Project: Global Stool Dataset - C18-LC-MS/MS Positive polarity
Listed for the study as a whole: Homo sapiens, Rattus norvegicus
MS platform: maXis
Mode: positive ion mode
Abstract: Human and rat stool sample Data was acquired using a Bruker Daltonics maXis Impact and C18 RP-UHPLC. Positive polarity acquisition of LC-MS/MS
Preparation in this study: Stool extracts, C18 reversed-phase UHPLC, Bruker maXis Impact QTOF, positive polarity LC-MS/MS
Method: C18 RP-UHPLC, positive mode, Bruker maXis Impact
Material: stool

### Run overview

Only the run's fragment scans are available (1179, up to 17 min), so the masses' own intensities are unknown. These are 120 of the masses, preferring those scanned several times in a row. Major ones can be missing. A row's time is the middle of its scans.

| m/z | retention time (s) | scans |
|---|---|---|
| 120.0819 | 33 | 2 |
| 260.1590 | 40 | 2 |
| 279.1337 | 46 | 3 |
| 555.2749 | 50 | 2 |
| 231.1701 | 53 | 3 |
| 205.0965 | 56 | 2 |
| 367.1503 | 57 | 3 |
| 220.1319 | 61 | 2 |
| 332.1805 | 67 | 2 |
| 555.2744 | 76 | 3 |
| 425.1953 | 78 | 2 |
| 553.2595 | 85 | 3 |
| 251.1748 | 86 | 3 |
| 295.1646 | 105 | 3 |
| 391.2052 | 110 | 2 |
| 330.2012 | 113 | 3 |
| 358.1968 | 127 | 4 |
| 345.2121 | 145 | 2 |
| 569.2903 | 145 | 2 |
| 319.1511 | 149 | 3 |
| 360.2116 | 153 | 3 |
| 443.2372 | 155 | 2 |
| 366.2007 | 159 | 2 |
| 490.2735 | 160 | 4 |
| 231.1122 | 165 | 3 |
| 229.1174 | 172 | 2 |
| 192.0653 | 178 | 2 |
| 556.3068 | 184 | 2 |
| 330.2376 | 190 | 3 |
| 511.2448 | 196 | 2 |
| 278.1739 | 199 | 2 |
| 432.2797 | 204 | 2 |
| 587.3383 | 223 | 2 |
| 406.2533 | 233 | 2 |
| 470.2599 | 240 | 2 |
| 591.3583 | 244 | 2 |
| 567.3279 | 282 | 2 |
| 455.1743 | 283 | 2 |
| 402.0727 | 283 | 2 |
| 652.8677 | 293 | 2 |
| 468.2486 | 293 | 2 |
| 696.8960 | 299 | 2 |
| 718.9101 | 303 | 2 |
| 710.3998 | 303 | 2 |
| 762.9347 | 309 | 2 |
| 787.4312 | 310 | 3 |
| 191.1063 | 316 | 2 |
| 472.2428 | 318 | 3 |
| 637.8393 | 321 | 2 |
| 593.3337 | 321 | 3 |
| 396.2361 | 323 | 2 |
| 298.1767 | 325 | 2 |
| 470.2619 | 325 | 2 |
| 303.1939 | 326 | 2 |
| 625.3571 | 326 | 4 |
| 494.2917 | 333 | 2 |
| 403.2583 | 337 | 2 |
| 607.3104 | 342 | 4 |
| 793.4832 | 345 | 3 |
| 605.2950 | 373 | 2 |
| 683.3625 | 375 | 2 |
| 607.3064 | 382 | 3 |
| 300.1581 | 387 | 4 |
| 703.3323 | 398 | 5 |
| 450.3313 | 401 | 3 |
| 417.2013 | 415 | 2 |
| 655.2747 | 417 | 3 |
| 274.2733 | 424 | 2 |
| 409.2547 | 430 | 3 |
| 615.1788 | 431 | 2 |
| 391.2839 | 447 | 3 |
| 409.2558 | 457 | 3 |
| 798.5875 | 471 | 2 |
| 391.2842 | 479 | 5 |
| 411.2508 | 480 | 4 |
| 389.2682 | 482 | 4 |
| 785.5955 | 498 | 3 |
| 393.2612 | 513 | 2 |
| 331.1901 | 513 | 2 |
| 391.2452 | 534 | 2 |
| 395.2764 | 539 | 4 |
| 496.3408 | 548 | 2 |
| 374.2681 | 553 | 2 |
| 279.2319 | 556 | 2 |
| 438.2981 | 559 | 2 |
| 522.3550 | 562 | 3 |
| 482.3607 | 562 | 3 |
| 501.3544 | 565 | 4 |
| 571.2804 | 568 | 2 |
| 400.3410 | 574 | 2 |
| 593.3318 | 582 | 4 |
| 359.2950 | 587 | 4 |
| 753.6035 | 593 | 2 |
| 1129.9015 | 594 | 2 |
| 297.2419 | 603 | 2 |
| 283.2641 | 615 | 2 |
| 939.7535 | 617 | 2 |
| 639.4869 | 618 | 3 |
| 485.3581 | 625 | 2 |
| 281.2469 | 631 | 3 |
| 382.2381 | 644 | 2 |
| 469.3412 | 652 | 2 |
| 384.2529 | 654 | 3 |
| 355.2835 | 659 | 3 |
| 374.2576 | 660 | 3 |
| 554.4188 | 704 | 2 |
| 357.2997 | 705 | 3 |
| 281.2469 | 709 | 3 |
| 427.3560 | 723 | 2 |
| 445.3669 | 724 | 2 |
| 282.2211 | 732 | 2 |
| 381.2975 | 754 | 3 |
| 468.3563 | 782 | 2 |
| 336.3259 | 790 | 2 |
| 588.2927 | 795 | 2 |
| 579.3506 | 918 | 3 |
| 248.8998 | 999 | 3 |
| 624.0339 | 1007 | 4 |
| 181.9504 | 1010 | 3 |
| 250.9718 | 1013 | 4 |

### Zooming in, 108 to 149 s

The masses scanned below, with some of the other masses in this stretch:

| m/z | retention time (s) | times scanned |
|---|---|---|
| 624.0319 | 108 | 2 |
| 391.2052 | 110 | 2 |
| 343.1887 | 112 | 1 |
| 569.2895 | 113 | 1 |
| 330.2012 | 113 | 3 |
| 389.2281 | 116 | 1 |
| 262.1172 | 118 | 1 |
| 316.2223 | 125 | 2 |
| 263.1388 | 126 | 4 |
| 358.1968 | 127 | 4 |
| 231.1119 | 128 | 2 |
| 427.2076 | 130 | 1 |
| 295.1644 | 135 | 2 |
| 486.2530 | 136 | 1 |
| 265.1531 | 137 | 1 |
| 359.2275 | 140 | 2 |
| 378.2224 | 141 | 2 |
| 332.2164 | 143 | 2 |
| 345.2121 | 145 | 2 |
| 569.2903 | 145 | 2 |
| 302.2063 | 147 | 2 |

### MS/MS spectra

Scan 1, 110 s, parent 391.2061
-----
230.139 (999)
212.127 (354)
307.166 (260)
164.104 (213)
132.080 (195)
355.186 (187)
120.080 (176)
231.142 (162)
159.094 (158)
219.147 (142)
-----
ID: Likely formula C17H30N2O8 ([M+H]+, ion C17H31N2O8+). (p = 0.83). Likely class: Carboxylic acids and derivatives. A better scan would help confirm this.
Fragment ions: m/z 120.080 C8H10N+; m/z 132.080 C9H10N+; m/z 212.127 C11H18NO3+; m/z 230.139 C11H20NO4+; m/z 307.166 C16H23N2O4+; m/z 355.186 C17H27N2O6+ (loss of 2 H2O)
Chance of each structure for C17H30N2O8 [M+H]+: CC(C)CC(NCC(=O)C(O)C(O)C(O)CO)C(=O)N1CCCC1C(=O)O (in silico): 0.14; something else: 0.86

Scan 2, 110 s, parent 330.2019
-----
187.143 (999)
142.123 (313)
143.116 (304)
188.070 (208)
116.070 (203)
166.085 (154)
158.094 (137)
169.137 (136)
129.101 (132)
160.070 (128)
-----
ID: Tentative composition C15H28N3O5+. (p = 0.54). Likely class: Carboxylic acids and derivatives.
Fragment ions: m/z 116.070 C5H10NO2+; m/z 129.101 C6H13N2O+; m/z 142.123 C8H16NO+; m/z 160.070 C5H10N3O3+; m/z 166.085 C9H12NO2+; m/z 187.143 C9H19N2O2+
Chance of each structure for C15H27N3O5 [M+H]+: Ile-Thr-Pro, CCC(C)C(N)C(=O)NC(C(=O)N1CCCC1C(=O)O)C(C)O: 0.10; Thr-Ile-Pro, CCC(C)C(NC(=O)C(N)C(C)O)C(=O)N1CCCC1C(=O)O: 0.07; Leu-Thr-Pro, CC(C)CC(N)C(=O)NC(C(=O)N1CCCC1C(=O)O)C(C)O: 0.03; something else: 0.80

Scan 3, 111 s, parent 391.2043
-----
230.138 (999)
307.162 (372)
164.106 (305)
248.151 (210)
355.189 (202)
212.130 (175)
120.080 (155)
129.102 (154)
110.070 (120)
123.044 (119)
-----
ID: By mass alone: 120.080 C8H10N+. Possible markers: 120.080 (phenylalanine immonium). Formula: undetermined. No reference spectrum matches.

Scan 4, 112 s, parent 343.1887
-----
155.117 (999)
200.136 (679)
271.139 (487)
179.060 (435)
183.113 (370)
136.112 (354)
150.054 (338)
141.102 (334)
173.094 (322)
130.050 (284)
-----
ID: By mass alone: 136.112 C9H14N+, 130.050 C5H8NO3+. Formula: undetermined. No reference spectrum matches.

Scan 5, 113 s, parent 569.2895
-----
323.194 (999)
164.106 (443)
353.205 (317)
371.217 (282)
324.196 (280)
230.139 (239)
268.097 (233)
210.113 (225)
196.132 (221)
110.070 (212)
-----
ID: By mass alone: 110.070 C5H8N3+. Possible markers: 110.070 (histidine immonium). Formula: undetermined. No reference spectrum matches.

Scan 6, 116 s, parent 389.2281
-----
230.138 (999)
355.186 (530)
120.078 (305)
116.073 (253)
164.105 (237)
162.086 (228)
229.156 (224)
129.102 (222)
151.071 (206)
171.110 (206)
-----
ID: By mass alone: 129.102 C6H13N2O+. Formula: undetermined. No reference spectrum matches.

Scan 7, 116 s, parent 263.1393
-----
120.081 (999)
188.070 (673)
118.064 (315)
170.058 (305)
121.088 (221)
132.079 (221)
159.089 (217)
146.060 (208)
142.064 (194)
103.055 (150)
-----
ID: Likely formula C14H18N2O3 ([M+H]+, ion C14H19N2O3+). (p = 0.90).
Fragment ions: m/z 103.055 C8H7+; m/z 118.064 C8H8N+; m/z 120.081 C8H10N+; m/z 121.088 C8H11N+•; m/z 142.064 C10H8N+; m/z 146.060 C9H8NO+; m/z 188.070 C11H10NO2+ (loss of C3H9NO)

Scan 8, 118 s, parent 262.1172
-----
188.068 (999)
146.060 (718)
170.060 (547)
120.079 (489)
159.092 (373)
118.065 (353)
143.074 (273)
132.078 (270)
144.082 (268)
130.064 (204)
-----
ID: Composition C13H16N3O3+; not identified further.

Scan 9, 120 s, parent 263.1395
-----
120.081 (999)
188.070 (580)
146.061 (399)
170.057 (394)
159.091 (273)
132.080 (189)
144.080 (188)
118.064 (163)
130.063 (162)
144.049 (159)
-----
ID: Likely formula C14H18N2O3 ([M+H]+, ion C14H19N2O3+). (p = 0.85).
Fragment ions: m/z 118.064 C8H8N+; m/z 120.081 C8H10N+; m/z 132.080 C9H10N+; m/z 144.080 C10H10N+; m/z 159.091 C10H11N2+; m/z 188.070 C11H10NO2+ (loss of C3H9NO)

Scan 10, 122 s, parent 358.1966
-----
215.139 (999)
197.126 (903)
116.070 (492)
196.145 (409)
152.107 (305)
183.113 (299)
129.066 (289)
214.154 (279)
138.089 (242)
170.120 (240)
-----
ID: Tentative composition C16H28N3O6+. (p = 0.77).
Fragment ions: m/z 116.070 C5H10NO2+; m/z 129.066 C5H9N2O2+; m/z 152.107 C9H14NO+; m/z 183.113 C9H15N2O2+; m/z 196.145 C10H18N3O+; m/z 214.154 C10H20N3O2+; m/z 215.139 C10H19N2O3+
Chance of each structure for C16H27N3O6 [M+H]+: Glu-Ile-Pro, CCC(C)C(NC(=O)C(N)CCC(=O)O)C(=O)N1CCCC1C(=O)O: 0.15; Glu-Leu-Pro, CC(C)CC(NC(=O)C(N)CCC(=O)O)C(=O)N1CCCC1C(=O)O: 0.10; something else: 0.75

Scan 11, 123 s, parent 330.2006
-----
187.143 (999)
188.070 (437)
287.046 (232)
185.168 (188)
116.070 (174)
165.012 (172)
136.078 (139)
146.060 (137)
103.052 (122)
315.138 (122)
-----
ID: By mass alone: 116.070 C5H10NO2+. Formula: undetermined. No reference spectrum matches.

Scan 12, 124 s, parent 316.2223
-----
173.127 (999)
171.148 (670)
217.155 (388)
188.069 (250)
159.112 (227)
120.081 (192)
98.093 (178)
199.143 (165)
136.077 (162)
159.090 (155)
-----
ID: Ranked ion formulas (unconfirmed): C15H30N3O4+ 0.15. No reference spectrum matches.

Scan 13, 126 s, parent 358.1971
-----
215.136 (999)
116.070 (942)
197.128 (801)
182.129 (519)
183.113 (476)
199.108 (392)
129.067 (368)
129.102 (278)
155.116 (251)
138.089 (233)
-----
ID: Tentative composition C16H28N3O6+. (p = 0.55). Likely class: Carboxylic acids and derivatives.
Fragment ions: m/z 116.070 C5H10NO2+; m/z 129.102 C6H13N2O+; m/z 182.129 C9H16N3O+; m/z 183.113 C9H15N2O2+; m/z 197.128 C10H17N2O2+; m/z 199.108 C9H15N2O3+
Chance of each structure for C16H27N3O6 [M+H]+: Glu-Ile-Pro, CCC(C)C(NC(=O)C(N)CCC(=O)O)C(=O)N1CCCC1C(=O)O: 0.16; Glu-Leu-Pro, CC(C)CC(NC(=O)C(N)CCC(=O)O)C(=O)N1CCCC1C(=O)O: 0.06; something else: 0.78

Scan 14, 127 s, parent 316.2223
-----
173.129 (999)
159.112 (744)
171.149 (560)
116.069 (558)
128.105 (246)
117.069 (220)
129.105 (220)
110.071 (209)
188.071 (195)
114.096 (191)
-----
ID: By mass alone: 110.071 C5H8N3+. Possible markers: 110.071 (histidine immonium). Ranked ion formulas (unconfirmed): C15H30N3O4+ 0.13. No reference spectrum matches.

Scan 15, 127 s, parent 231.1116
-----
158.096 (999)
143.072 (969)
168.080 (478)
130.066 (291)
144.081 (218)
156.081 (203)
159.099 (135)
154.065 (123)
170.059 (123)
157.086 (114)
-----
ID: Level 3: C13H14N2O2 | [M+H]+ | Tetrahydroharman-3-carboxylic acid or isomer | CC1NC(C(=O)O)Cc2c1[nH]c1ccccc21. (Harmala alkaloids).
Fragment ions: m/z 143.072 C10H9N+•; m/z 144.081 C10H10N+ (loss of C3H5NO2); m/z 154.065 C11H8N+ (loss of C2H7NO2); m/z 156.081 C11H10N+ (loss of C2H5NO2); m/z 158.096 C11H12N+ (loss of C2H3NO2); m/z 168.080 C12H10N+ (loss of CH5NO2)

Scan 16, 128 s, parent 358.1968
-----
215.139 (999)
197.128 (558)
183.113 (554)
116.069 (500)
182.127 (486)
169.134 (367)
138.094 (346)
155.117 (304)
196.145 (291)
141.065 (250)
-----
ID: Tentative composition C16H28N3O6+. (p = 0.79).
Fragment ions: m/z 141.065 C6H9N2O2+; m/z 155.117 C8H15N2O+; m/z 169.134 C9H17N2O+; m/z 182.127 C9H16N3O+; m/z 183.113 C9H15N2O2+; m/z 196.145 C10H18N3O+; m/z 197.128 C10H17N2O2+; m/z 215.139 C10H19N2O3+
Chance of each structure for C16H27N3O6 [M+H]+: Glu-Ile-Pro, CCC(C)C(NC(=O)C(N)CCC(=O)O)C(=O)N1CCCC1C(=O)O: 0.09; Glu-Leu-Pro, CC(C)CC(NC(=O)C(N)CCC(=O)O)C(=O)N1CCCC1C(=O)O: 0.06; something else: 0.85

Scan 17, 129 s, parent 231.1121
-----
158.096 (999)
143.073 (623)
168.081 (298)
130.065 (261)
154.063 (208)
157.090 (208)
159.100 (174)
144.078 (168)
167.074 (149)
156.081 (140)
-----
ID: [M+H]+ of C13H14N2O2. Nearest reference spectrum Tetrahydroharman-3-carboxylic acid, CC1NC(C(=O)O)Cc2c1[nH]c1ccccc21; the fit is partial, so an isomer is as likely.
Fragment ions: m/z 130.065 C9H8N+; m/z 143.073 C10H9N+•; m/z 156.081 C11H10N+ (loss of C2H5NO2); m/z 158.096 C11H12N+ (loss of C2H3NO2); m/z 167.074 C12H9N+•; m/z 168.081 C12H10N+ (loss of CH5NO2)

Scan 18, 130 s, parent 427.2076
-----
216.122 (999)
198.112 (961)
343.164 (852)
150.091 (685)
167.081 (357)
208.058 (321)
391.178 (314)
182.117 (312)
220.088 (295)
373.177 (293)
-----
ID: Tentative composition C20H31N2O8+. A better scan would help confirm this. (p = 0.63).
Fragment ions: m/z 150.091 C9H12NO+; m/z 167.081 C8H11N2O2+; m/z 182.117 C10H16NO2+; m/z 198.112 C10H16NO3+; m/z 216.122 C10H18NO4+; m/z 220.088 C16H12O+•; m/z 343.164 C19H23N2O4+; m/z 373.177 C20H25N2O5+ (loss of 3 H2O)

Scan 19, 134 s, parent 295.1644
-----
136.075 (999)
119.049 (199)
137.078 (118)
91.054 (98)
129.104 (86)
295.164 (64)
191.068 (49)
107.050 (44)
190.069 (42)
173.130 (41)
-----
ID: Likely formula C15H22N2O4 ([M+H]+, ion C15H23N2O4+). (p = 0.96). Likely class: Carboxylic acids and derivatives.
Fragment ions: m/z 91.054 C7H7+; m/z 119.049 C8H7O+; m/z 136.075 C8H10NO+; m/z 295.164 precursor

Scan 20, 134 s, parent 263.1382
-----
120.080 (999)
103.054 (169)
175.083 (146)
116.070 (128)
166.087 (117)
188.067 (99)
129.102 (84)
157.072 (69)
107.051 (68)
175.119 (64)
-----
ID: Likely formula C14H18N2O3 ([M+H]+, ion C14H19N2O3+). (p = 0.92). Likely class: Carboxylic acids and derivatives. A better scan would help confirm this.
Fragment ions: m/z 103.054 C8H7+; m/z 116.070 C5H10NO2+; m/z 120.080 C8H10N+; m/z 129.102 C6H13N2O+; m/z 166.087 C9H12NO2+ (loss of C5H7NO)

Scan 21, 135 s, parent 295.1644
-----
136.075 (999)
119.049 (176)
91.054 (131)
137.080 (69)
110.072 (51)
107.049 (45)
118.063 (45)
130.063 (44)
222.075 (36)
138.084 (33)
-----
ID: [M+H]+ of C15H22N2O4; probably H-Tyr-Leu-OH, CC(C)CC(NC(=O)C(N)Cc1ccc(O)cc1)C(=O)O or a near isomer. (p = 0.89). Likely class: Carboxylic acids and derivatives.
Fragment ions: m/z 91.054 C7H7+; m/z 107.049 C7H7O+; m/z 119.049 C8H7O+; m/z 136.075 C8H10NO+
Chance of each structure for C15H22N2O4 [M+H]+: H-Tyr-Leu-OH, CC(C)CC(NC(=O)C(N)Cc1ccc(O)cc1)C(=O)O: 0.38; H-Tyr-Ile-OH, CCC(C)C(NC(=O)C(N)Cc1ccc(O)cc1)C(=O)O: 0.09; something else: 0.53

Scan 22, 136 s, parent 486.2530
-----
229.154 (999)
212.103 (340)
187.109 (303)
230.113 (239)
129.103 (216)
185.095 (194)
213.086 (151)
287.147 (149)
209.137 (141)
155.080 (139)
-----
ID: By mass alone: 129.103 C6H13N2O+. Formula: undetermined. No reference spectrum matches.

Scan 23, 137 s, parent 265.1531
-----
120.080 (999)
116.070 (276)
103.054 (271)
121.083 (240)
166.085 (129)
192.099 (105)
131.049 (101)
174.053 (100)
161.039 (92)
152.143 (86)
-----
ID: Tentative composition C14H21N2O3+. (p = 0.56). Likely class: Carboxylic acids and derivatives.
Fragment ions: m/z 103.054 C8H7+; m/z 116.070 C5H10NO2+; m/z 120.080 C8H10N+; m/z 131.049 C9H7O+; m/z 152.143 C10H18N+; m/z 166.085 C9H12NO2+ (loss of C5H9NO)

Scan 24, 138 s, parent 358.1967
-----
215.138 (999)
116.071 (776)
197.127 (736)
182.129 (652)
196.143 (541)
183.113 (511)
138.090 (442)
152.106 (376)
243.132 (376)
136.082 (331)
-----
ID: Tentative composition C16H28N3O6+. (p = 0.80). Likely class: Carboxylic acids and derivatives.
Fragment ions: m/z 116.071 C5H10NO2+; m/z 138.090 C8H12NO+; m/z 152.106 C9H14NO+; m/z 182.129 C9H16N3O+; m/z 183.113 C9H15N2O2+; m/z 196.143 C10H18N3O+; m/z 197.127 C10H17N2O2+; m/z 215.138 C10H19N2O3+; m/z 243.132 C11H19N2O4+
Chance of each structure for C16H27N3O6 [M+H]+: Glu-Ile-Pro, CCC(C)C(NC(=O)C(N)CCC(=O)O)C(=O)N1CCCC1C(=O)O: 0.21; Glu-Leu-Pro, CC(C)CC(NC(=O)C(N)CCC(=O)O)C(=O)N1CCCC1C(=O)O: 0.10; something else: 0.69

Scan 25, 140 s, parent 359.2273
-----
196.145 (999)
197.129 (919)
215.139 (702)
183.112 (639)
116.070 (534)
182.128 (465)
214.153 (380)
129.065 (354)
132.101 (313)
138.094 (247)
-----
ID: Tentative composition C16H31N4O5+. The call may need more than this one scan. (p = 0.62).
Fragment ions: m/z 116.070 C5H10NO2+; m/z 129.065 C5H9N2O2+; m/z 132.101 C6H14NO2+; m/z 182.128 C9H16N3O+; m/z 183.112 C9H15N2O2+; m/z 196.145 C10H18N3O+; m/z 197.129 C10H17N2O2+; m/z 215.139 C10H19N2O3+

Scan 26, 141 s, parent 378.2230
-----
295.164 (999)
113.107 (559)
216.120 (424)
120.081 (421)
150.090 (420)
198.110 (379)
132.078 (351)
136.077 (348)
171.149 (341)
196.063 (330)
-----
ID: Tentative composition C16H32N3O7+. Another ion of the same compound would help confirm this.

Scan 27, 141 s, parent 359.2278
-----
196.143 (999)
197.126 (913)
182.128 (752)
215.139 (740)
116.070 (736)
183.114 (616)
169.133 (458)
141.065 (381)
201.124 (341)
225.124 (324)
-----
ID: By mass alone: 141.065 C6H9N2O2+, 116.070 C5H10NO2+. Formula: undetermined. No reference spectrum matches.

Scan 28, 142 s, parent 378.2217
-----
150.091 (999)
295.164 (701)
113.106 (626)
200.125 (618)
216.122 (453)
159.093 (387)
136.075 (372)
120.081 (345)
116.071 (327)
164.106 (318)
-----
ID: By mass alone: 120.081 C8H10N+, 116.071 C5H10NO2+, 113.106 C6H13N2+. Possible markers: 120.081 (phenylalanine immonium). Formula: undetermined. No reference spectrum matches.

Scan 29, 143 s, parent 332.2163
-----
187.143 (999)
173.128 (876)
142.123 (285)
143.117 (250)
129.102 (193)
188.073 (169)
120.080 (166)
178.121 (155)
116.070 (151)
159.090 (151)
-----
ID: Likely formula C15H29N3O5 ([M+H]+, ion C15H30N3O5+). A better scan would help confirm this. (p = 0.83).
Fragment ions: m/z 116.070 C5H10NO2+; m/z 120.080 C8H10N+; m/z 129.102 C6H13N2O+; m/z 142.123 C8H16NO+; m/z 143.117 C7H15N2O+; m/z 173.128 C8H17N2O2+; m/z 178.121 C11H16NO+; m/z 187.143 C9H19N2O2+

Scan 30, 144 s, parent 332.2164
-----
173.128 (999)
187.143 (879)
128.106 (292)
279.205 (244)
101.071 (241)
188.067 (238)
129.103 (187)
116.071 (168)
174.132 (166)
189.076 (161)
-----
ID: Likely formula C15H29N3O5 ([M+H]+, ion C15H30N3O5+). A better scan would help confirm this. (p = 0.82).
Fragment ions: m/z 101.071 C4H9N2O+; m/z 116.071 C5H10NO2+; m/z 128.106 C7H14NO+; m/z 129.103 C6H13N2O+; m/z 173.128 C8H17N2O2+; m/z 187.143 C9H19N2O2+; m/z 189.076 C8H13O5+

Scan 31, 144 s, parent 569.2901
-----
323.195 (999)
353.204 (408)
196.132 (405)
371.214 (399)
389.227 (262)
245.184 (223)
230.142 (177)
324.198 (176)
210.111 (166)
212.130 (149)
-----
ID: Losses from the precursor: C6H12O6 to 389.227, C12H20O10 to 245.184. Formula: undetermined. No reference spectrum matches.

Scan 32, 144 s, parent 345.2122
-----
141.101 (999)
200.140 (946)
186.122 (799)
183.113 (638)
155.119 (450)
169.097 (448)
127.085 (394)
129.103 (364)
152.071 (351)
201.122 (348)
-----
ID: Likely formula C15H28N4O5 ([M+H]+, ion C15H29N4O5+). (p = 0.93).
Fragment ions: m/z 129.103 C6H13N2O+; m/z 141.101 C7H13N2O+; m/z 152.071 C8H10NO2+; m/z 169.097 C8H13N2O2+; m/z 183.113 C9H15N2O2+; m/z 186.122 C8H16N3O2+; m/z 201.122 C9H17N2O3+

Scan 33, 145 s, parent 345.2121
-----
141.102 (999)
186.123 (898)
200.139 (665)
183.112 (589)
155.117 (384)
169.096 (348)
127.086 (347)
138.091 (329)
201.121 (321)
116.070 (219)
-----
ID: Likely formula C15H28N4O5 ([M+H]+, ion C15H29N4O5+). (p = 0.94).
Fragment ions: m/z 116.070 C5H10NO2+; m/z 127.086 C6H11N2O+; m/z 138.091 C8H12NO+; m/z 141.102 C7H13N2O+; m/z 155.117 C8H15N2O+; m/z 169.096 C8H13N2O2+; m/z 183.112 C9H15N2O2+; m/z 186.123 C8H16N3O2+; m/z 200.139 C9H18N3O2+

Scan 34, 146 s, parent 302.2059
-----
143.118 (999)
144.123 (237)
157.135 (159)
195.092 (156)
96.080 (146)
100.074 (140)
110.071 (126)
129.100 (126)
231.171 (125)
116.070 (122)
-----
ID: Tentative composition C14H28N3O4+.

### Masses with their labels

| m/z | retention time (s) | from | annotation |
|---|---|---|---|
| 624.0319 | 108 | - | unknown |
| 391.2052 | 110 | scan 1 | probably C17H30N2O8 [M+H]+ |
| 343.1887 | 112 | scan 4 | unknown |
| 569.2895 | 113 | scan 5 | unknown |
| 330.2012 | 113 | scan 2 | tentatively C15H28N3O5+ |
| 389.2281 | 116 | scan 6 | unknown |
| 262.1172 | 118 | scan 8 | probably C13H16N3O3+ |
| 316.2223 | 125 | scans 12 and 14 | unknown |
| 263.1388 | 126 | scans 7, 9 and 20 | probably C14H18N2O3 [M+H]+ |
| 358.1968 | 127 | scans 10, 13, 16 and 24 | tentatively C16H28N3O6+ |
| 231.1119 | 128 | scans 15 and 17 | tentatively Tetrahydroharman-3-carboxylic acid or an isomer, C13H14N2O2 [M+H]+ |
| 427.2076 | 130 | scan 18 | tentatively C20H31N2O8+ |
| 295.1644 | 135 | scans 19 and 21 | likely H-Tyr-Leu-OH or an isomer, C15H22N2O4 [M+H]+ |
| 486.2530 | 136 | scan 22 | unknown |
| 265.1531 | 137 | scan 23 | tentatively C14H21N2O3+ |
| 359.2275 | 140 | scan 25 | tentatively C16H31N4O5+ |
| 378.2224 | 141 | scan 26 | tentatively C16H32N3O7+ |
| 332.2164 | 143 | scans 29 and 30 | probably C15H29N3O5 [M+H]+ |
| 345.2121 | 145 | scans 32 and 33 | probably C15H28N4O5 [M+H]+ |
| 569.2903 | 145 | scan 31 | unknown |
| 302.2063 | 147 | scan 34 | tentatively C14H28N3O4+ |